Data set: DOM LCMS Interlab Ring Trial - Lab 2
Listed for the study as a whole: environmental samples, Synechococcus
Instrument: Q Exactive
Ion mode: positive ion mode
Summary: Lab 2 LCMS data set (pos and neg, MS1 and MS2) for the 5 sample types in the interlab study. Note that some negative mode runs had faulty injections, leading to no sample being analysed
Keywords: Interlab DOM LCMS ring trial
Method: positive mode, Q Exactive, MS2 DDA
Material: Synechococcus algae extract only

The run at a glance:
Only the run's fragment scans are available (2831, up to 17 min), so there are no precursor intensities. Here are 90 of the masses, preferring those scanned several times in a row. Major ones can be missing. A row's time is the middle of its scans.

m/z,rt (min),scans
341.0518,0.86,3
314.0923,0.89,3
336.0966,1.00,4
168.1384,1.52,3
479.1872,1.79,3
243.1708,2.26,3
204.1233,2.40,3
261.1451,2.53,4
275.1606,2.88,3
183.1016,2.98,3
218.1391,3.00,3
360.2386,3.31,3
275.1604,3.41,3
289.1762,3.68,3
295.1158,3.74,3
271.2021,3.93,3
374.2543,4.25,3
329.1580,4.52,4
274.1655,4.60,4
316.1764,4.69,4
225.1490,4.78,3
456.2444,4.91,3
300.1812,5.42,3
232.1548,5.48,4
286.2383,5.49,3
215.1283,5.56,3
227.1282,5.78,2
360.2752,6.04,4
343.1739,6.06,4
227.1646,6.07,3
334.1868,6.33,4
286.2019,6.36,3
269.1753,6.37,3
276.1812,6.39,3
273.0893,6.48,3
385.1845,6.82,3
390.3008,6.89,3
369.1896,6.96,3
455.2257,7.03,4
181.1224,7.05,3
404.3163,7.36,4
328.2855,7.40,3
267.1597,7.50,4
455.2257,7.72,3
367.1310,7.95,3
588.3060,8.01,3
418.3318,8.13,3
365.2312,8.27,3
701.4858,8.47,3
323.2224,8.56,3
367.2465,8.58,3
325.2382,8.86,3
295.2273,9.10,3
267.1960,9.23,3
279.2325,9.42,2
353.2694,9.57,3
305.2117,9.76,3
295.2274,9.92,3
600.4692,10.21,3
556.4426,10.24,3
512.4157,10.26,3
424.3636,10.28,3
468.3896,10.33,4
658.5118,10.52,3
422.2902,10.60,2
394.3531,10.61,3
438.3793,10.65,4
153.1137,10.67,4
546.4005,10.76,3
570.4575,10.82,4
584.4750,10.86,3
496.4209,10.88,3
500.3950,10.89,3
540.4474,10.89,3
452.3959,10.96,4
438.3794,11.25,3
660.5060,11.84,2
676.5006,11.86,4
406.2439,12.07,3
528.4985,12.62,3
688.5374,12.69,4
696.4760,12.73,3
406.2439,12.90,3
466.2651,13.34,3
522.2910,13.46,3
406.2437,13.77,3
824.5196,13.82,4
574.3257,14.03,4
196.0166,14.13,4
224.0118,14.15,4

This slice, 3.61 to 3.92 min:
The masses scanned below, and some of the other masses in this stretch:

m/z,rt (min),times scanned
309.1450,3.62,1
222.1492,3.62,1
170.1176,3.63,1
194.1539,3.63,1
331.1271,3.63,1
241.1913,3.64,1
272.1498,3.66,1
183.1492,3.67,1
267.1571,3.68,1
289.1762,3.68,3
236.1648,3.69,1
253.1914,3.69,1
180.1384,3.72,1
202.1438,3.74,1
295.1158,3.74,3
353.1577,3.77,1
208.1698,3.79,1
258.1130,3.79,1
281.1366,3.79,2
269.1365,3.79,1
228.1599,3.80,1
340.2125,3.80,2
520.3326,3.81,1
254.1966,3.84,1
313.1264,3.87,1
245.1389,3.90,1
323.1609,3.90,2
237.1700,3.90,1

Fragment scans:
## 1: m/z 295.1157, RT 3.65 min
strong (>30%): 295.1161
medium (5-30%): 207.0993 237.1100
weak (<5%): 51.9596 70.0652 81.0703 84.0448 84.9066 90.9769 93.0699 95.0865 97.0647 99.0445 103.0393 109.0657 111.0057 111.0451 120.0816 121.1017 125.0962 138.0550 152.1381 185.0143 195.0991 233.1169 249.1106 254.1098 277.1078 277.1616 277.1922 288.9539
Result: Losses from the precursor: CH2O2 to 249.1106. By mass alone: 138.0550 C7H8NO2+, 120.0816 C8H10N+, 103.0393 C4H7O3+, 99.0445 C5H7O2+, 97.0647 C6H9O+, 93.0699 C7H9+, 84.0448 C4H6NO+, 81.0703 C6H9+, 70.0652 C4H8N+. No confident formula. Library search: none.

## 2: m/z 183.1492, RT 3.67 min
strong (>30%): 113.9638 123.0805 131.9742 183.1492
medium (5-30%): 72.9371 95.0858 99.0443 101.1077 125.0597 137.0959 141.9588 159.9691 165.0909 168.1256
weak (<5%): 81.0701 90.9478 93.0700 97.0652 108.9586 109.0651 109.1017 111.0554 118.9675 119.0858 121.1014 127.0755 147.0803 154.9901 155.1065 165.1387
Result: Losses from the precursor: H2O to 165.1387. By mass alone: 165.1387 C10H17N2+, 111.0554 C5H7N2O+, 109.1017 C8H13+, 101.1077 C5H13N2+, 97.0652 C6H9O+, 95.0858 C7H11+, 93.0700 C7H9+, 81.0701 C6H9+. No confident formula. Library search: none.

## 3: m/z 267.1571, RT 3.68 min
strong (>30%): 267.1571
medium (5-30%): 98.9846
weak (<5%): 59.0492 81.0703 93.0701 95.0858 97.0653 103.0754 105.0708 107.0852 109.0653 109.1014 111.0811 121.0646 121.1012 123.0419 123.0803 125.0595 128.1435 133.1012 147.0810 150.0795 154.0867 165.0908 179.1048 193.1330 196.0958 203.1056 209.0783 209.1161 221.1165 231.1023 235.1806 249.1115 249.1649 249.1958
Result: By mass alone: 128.1435 C8H18N+, 121.0646 C8H9O+, 111.0811 C7H11O+, 109.1014 C8H13+, 107.0852 C8H11+, 103.0754 C5H11O2+, 97.0653 C6H9O+, 95.0858 C7H11+, 81.0703 C6H9+, 59.0492 C3H7O+. No confident formula. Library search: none.

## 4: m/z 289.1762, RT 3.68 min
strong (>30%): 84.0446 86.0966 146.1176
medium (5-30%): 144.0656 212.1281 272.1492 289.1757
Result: Likely formula C13H24N2O5 ([M+H]+, ion C13H25N2O5+).
Annotated peaks: 289.1757 = precursor; 272.1492 = C13H22NO5+ (loss of NH3); 212.1281 = C11H18NO3+ (loss of C2H7NO2); 146.1176 = C7H16NO2+; 144.0656 = C6H10NO3+; 86.0966 = C5H12N+; 84.0446 = C4H6NO+
Chance of each structure for C13H24N2O5 [M+H]+: COC(=O)C(N)CCC(=O)NC(CC(C)C)C(=O)OC (in silico): 0.13; none of these: 0.87

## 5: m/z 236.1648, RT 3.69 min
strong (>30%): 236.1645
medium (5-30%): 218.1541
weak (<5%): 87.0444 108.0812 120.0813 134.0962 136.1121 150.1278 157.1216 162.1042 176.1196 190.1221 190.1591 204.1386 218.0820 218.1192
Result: Likely formula C14H21NO2 ([M+H]+, ion C14H22NO2+).
Annotated peaks: 236.1645 = precursor; 218.1541 = C14H20NO+ (loss of H2O); 204.1386 = C13H18NO+ (loss of CH4O); 190.1591 = C13H20N+ (loss of CH2O2); 190.1221 = C12H16NO+ (loss of C2H6O); 157.1216 = C9H17O2+ (loss of C5H5N); 150.1278 = C10H16N+ (loss of C4H6O2); 136.1121 = C9H14N+; 134.0962 = C9H12N+; 120.0813 = C8H10N+; 108.0812 = C7H10N+; 87.0444 = C4H7O2+

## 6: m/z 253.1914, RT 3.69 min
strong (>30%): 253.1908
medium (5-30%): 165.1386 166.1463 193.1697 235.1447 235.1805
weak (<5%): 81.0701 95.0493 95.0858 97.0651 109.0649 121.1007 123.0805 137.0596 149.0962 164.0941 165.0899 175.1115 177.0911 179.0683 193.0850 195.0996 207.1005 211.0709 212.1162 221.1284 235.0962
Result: Best ion formula, uncertain: C14H25N2O2+.
Annotated peaks: 253.1908 = precursor; 235.1805 = C14H23N2O+ (loss of H2O); 193.1697 = C12H21N2+ (loss of C2H4O2); 175.1115 = C12H15O+; 165.1386 = C10H17N2+ (loss of C4H8O2); 149.0962 = C10H13O+; 137.0596 = C8H9O2+; 109.0649 = C7H9O+; 97.0651 = C6H9O+; 95.0858 = C7H11+; 95.0493 = C6H7O+; 81.0701 = C6H9+

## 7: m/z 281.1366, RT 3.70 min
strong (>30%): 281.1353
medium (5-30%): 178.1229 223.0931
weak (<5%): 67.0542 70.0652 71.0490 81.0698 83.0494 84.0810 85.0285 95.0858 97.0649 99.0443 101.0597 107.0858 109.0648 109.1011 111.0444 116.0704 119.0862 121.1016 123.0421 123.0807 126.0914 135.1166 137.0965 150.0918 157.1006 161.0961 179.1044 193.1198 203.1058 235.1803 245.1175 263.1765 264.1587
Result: By mass alone: 150.0918 C9H12NO+, 135.1166 C10H15+, 126.0914 C7H12NO+, 119.0862 C9H11+, 116.0704 C5H10NO2+, 111.0444 C6H7O2+, 109.1011 C8H13+, 109.0648 C7H9O+, 107.0858 C8H11+, 101.0597 C5H9O2+, 99.0443 C5H7O2+, 97.0649 C6H9O+, 95.0858 C7H11+, 85.0285 C4H5O2+, 84.0810 C5H10N+, 83.0494 C5H7O+, 81.0698 C6H9+, 71.0490 C4H7O+, 70.0652 C4H8N+, 67.0542 C5H7+. No confident formula. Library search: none.

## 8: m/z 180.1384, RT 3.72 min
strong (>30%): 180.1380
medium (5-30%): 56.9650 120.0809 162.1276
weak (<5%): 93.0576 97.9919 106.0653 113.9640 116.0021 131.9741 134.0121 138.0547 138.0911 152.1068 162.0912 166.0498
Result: The ion is C11H18NO+.
Annotated peaks: 180.1380 = precursor; 162.1276 = C11H16N+ (loss of H2O); 152.1068 = C9H14NO+ (loss of C2H4); 138.0911 = C8H12NO+ (loss of C3H6); 120.0809 = C8H10N+ (loss of C3H8O); 106.0653 = C7H8N+ (loss of C4H10O)

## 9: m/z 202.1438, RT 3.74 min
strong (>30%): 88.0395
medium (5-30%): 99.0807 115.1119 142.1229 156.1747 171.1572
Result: Likely formula C10H19NO3 ([M+H]+, ion C10H20NO3+).
Annotated peaks: 142.1229 = C8H16NO+ (loss of C2H4O2); 115.1119 = C7H15O+ (loss of C3H5NO2); 99.0807 = C6H11O+; 88.0395 = C3H6NO2+
Chance of each structure for C10H19NO3 [M+H]+: 3-amino-5-oxodecanoic acid, CCCCCC(=O)CC(N)CC(=O)O: 0.32; none of these: 0.68

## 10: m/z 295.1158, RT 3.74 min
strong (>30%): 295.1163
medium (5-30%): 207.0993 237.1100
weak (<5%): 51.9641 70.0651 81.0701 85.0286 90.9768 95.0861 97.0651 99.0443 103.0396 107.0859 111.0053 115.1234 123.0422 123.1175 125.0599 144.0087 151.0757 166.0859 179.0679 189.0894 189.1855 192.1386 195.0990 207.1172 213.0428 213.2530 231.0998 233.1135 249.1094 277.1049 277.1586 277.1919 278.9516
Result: Best ion formula, uncertain: C13H20NaO6+.
Annotated peaks: 295.1163 = precursor; 277.1049 = C13H18NaO5+ (loss of H2O); 249.1094 = C12H18NaO4+ (loss of CH2O2); 237.1100 = C11H18NaO4+ (loss of C2H2O2); 231.0998 = C12H16NaO3+ (loss of CH2O2 + H2O); 207.0993 = C10H16NaO3+ (loss of C3H4O3); 195.0990 = C9H16NaO3+; 189.0894 = C10H14NaO2+; 179.0679 = C8H12NaO3+; 151.0757 = C9H11O2+; 125.0599 = C7H9O2+; 123.1175 = C9H15+; 123.0422 = C5H8NaO2+; 111.0053 = C3H4NaO3+; 107.0859 = C8H11+; 103.0396 = C4H7O3+; 99.0443 = C5H7O2+; 97.0651 = C6H9O+; 95.0861 = C7H11+; 85.0286 = C4H5O2+; 81.0701 = C6H9+

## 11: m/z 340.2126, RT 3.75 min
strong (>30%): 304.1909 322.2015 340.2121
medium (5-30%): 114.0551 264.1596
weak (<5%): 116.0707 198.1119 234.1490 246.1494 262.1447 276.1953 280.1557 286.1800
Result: Likely formula C18H29NO5 ([M+H]+, ion C18H30NO5+).
Annotated peaks: 340.2121 = precursor; 322.2015 = C18H28NO4+ (loss of H2O); 304.1909 = C18H26NO3+ (loss of 2 H2O); 286.1800 = C18H24NO2+ (loss of 3 H2O); 280.1557 = C15H22NO4+ (loss of C3H8O); 276.1953 = C17H26NO2+ (loss of CH2O2 + H2O); 264.1596 = C15H22NO3+ (loss of C3H8O2); 262.1447 = C15H20NO3+; 246.1494 = C15H20NO2+; 234.1490 = C14H20NO2+; 198.1119 = C10H16NO3+; 116.0707 = C5H10NO2+; 114.0551 = C5H8NO2+

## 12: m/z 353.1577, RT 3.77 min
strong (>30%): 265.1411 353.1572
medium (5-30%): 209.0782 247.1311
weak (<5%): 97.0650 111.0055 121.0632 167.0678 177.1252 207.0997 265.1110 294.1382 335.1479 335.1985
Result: Likely formula C16H26O7 ([M+Na]+, ion C16H26NaO7+).
Annotated peaks: 353.1572 = precursor; 335.1479 = C16H24NaO6+ (loss of H2O); 265.1411 = C13H22NaO4+ (loss of C3H4O3); 247.1311 = C13H20NaO3+; 209.0782 = C9H14NaO4+; 207.0997 = C10H16NaO3+; 177.1252 = C10H18NaO+; 167.0678 = C7H12NaO3+; 121.0632 = C6H10NaO+; 111.0055 = C3H4NaO3+; 97.0650 = C6H9O+

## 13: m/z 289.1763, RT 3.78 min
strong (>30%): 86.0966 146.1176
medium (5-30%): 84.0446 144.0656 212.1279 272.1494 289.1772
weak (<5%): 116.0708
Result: Likely formula C13H24N2O5 ([M+H]+, ion C13H25N2O5+). Likely class: Carboxylic acids and derivatives.
Annotated peaks: 289.1772 = precursor; 272.1494 = C13H22NO5+ (loss of NH3); 212.1279 = C11H18NO3+ (loss of C2H7NO2); 146.1176 = C7H16NO2+; 144.0656 = C6H10NO3+; 116.0708 = C5H10NO2+; 86.0966 = C5H12N+; 84.0446 = C4H6NO+
Chance of each structure for C13H24N2O5 [M+H]+: COC(=O)C(N)CCC(=O)NC(CC(C)C)C(=O)OC (in silico): 0.13; none of these: 0.87

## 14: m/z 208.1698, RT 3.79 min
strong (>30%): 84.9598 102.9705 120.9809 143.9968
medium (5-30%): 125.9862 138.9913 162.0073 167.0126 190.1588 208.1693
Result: Best ion formula, uncertain: C13H22NO+. The call may need more than this one scan. Some main peaks are unassigned, so the spectrum may be mixed.

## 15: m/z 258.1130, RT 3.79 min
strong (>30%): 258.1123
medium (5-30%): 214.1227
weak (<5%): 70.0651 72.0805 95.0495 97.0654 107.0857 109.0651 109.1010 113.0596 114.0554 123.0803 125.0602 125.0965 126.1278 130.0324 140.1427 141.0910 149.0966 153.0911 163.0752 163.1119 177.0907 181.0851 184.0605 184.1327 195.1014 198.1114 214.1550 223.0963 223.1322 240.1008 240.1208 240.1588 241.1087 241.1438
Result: Likely formula C15H15NO3 ([M+H]+, ion C15H16NO3+).

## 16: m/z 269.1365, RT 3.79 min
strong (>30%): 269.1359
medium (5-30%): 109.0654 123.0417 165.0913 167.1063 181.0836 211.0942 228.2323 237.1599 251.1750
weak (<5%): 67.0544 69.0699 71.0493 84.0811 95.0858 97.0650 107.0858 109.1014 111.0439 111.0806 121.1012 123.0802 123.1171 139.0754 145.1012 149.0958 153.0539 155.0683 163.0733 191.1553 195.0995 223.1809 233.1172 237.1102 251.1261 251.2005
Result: Losses from the precursor: H2O to 251.1261, CH4O to 237.1102. By mass alone: 145.1012 C11H13+, 123.1171 C9H15+, 111.0806 C7H11O+, 111.0439 C6H7O2+, 109.1014 C8H13+, 107.0858 C8H11+, 97.0650 C6H9O+, 95.0858 C7H11+, 84.0811 C5H10N+, 71.0493 C4H7O+, 69.0699 C5H9+, 67.0544 C5H7+. No confident formula. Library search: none.

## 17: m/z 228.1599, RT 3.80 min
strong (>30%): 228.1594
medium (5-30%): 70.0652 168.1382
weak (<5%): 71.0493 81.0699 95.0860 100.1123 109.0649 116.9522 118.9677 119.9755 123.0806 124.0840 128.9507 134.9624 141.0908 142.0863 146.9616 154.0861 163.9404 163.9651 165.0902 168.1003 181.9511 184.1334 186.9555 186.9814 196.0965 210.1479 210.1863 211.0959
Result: Likely formula C12H21NO3 ([M+H]+, ion C12H22NO3+).
Annotated peaks: 228.1594 = precursor; 184.1334 = C10H18NO2+ (loss of C2H4O); 168.1382 = C10H18NO+ (loss of C2H4O2); 154.0861 = C8H12NO2+ (loss of C4H10O); 142.0863 = C7H12NO2+ (loss of C5H10O); 141.0908 = C8H13O2+ (loss of C4H9NO); 109.0649 = C7H9O+; 100.1123 = C6H14N+; 95.0860 = C7H11+; 81.0699 = C6H9+; 71.0493 = C4H7O+; 70.0652 = C4H8N+

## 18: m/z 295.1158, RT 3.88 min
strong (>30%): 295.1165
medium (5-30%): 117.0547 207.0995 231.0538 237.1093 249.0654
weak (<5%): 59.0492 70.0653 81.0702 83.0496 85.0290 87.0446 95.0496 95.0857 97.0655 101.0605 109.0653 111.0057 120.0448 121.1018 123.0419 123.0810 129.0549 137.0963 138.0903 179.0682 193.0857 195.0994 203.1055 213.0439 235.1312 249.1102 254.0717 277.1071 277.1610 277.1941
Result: Losses from the precursor: CH2O2 to 249.1102. By mass alone: 129.0549 C6H9O3+, 117.0547 C5H9O3+, 109.0653 C7H9O+, 97.0655 C6H9O+, 95.0857 C7H11+, 95.0496 C6H7O+, 87.0446 C4H7O2+, 85.0290 C4H5O2+, 83.0496 C5H7O+, 81.0702 C6H9+, 70.0653 C4H8N+, 59.0492 C3H7O+. No confident formula. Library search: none.

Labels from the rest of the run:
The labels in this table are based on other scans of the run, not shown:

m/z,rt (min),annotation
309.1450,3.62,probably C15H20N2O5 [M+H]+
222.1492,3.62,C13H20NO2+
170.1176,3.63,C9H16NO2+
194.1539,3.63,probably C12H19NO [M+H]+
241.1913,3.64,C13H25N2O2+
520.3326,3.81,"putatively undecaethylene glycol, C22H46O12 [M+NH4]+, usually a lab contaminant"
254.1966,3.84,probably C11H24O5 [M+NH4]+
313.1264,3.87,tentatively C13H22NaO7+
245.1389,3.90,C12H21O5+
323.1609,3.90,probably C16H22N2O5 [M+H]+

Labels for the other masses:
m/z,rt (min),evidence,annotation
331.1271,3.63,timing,probably [M+Na]+ of the molecule that gives 309.1450 (C15H20N2O5)
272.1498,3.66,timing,probably [M+H-NH3]+ of the molecule that gives 289.1762 (C13H24N2O5)
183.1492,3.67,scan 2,not assigned
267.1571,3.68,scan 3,not assigned
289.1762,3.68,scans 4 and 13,probably C13H24N2O5 [M+H]+
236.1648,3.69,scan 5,probably C14H21NO2 [M+H]+
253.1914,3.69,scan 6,tentatively C14H25N2O2+
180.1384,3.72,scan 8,C11H18NO+
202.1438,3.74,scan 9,probably C10H19NO3 [M+H]+
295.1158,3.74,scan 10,tentatively C13H20NaO6+
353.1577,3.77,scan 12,probably C16H26O7 [M+Na]+
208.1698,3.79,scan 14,tentatively C13H22NO+ (the spectrum may be mixed)
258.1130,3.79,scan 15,probably C15H15NO3 [M+H]+
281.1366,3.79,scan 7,not assigned
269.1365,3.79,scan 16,not assigned
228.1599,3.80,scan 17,probably C12H21NO3 [M+H]+
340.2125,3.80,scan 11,probably C18H29NO5 [M+H]+
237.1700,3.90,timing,probably [M+H]+ of the molecule that gives 254.1966 (C11H24O5)

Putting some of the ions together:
- At 3.62 min, 2 masses probably come from one molecule, C15H20N2O5: 309.1450 [M+H]+ and 331.1271 [M+Na]+.
- At 3.68 min, 2 masses probably come from one molecule, C13H24N2O5: 289.1762 [M+H]+ and 272.1498 [M+H-NH3]+.
- At 3.84 min, 2 masses probably come from one molecule, C11H24O5: 254.1966 [M+NH4]+ and 237.1700 [M+H]+.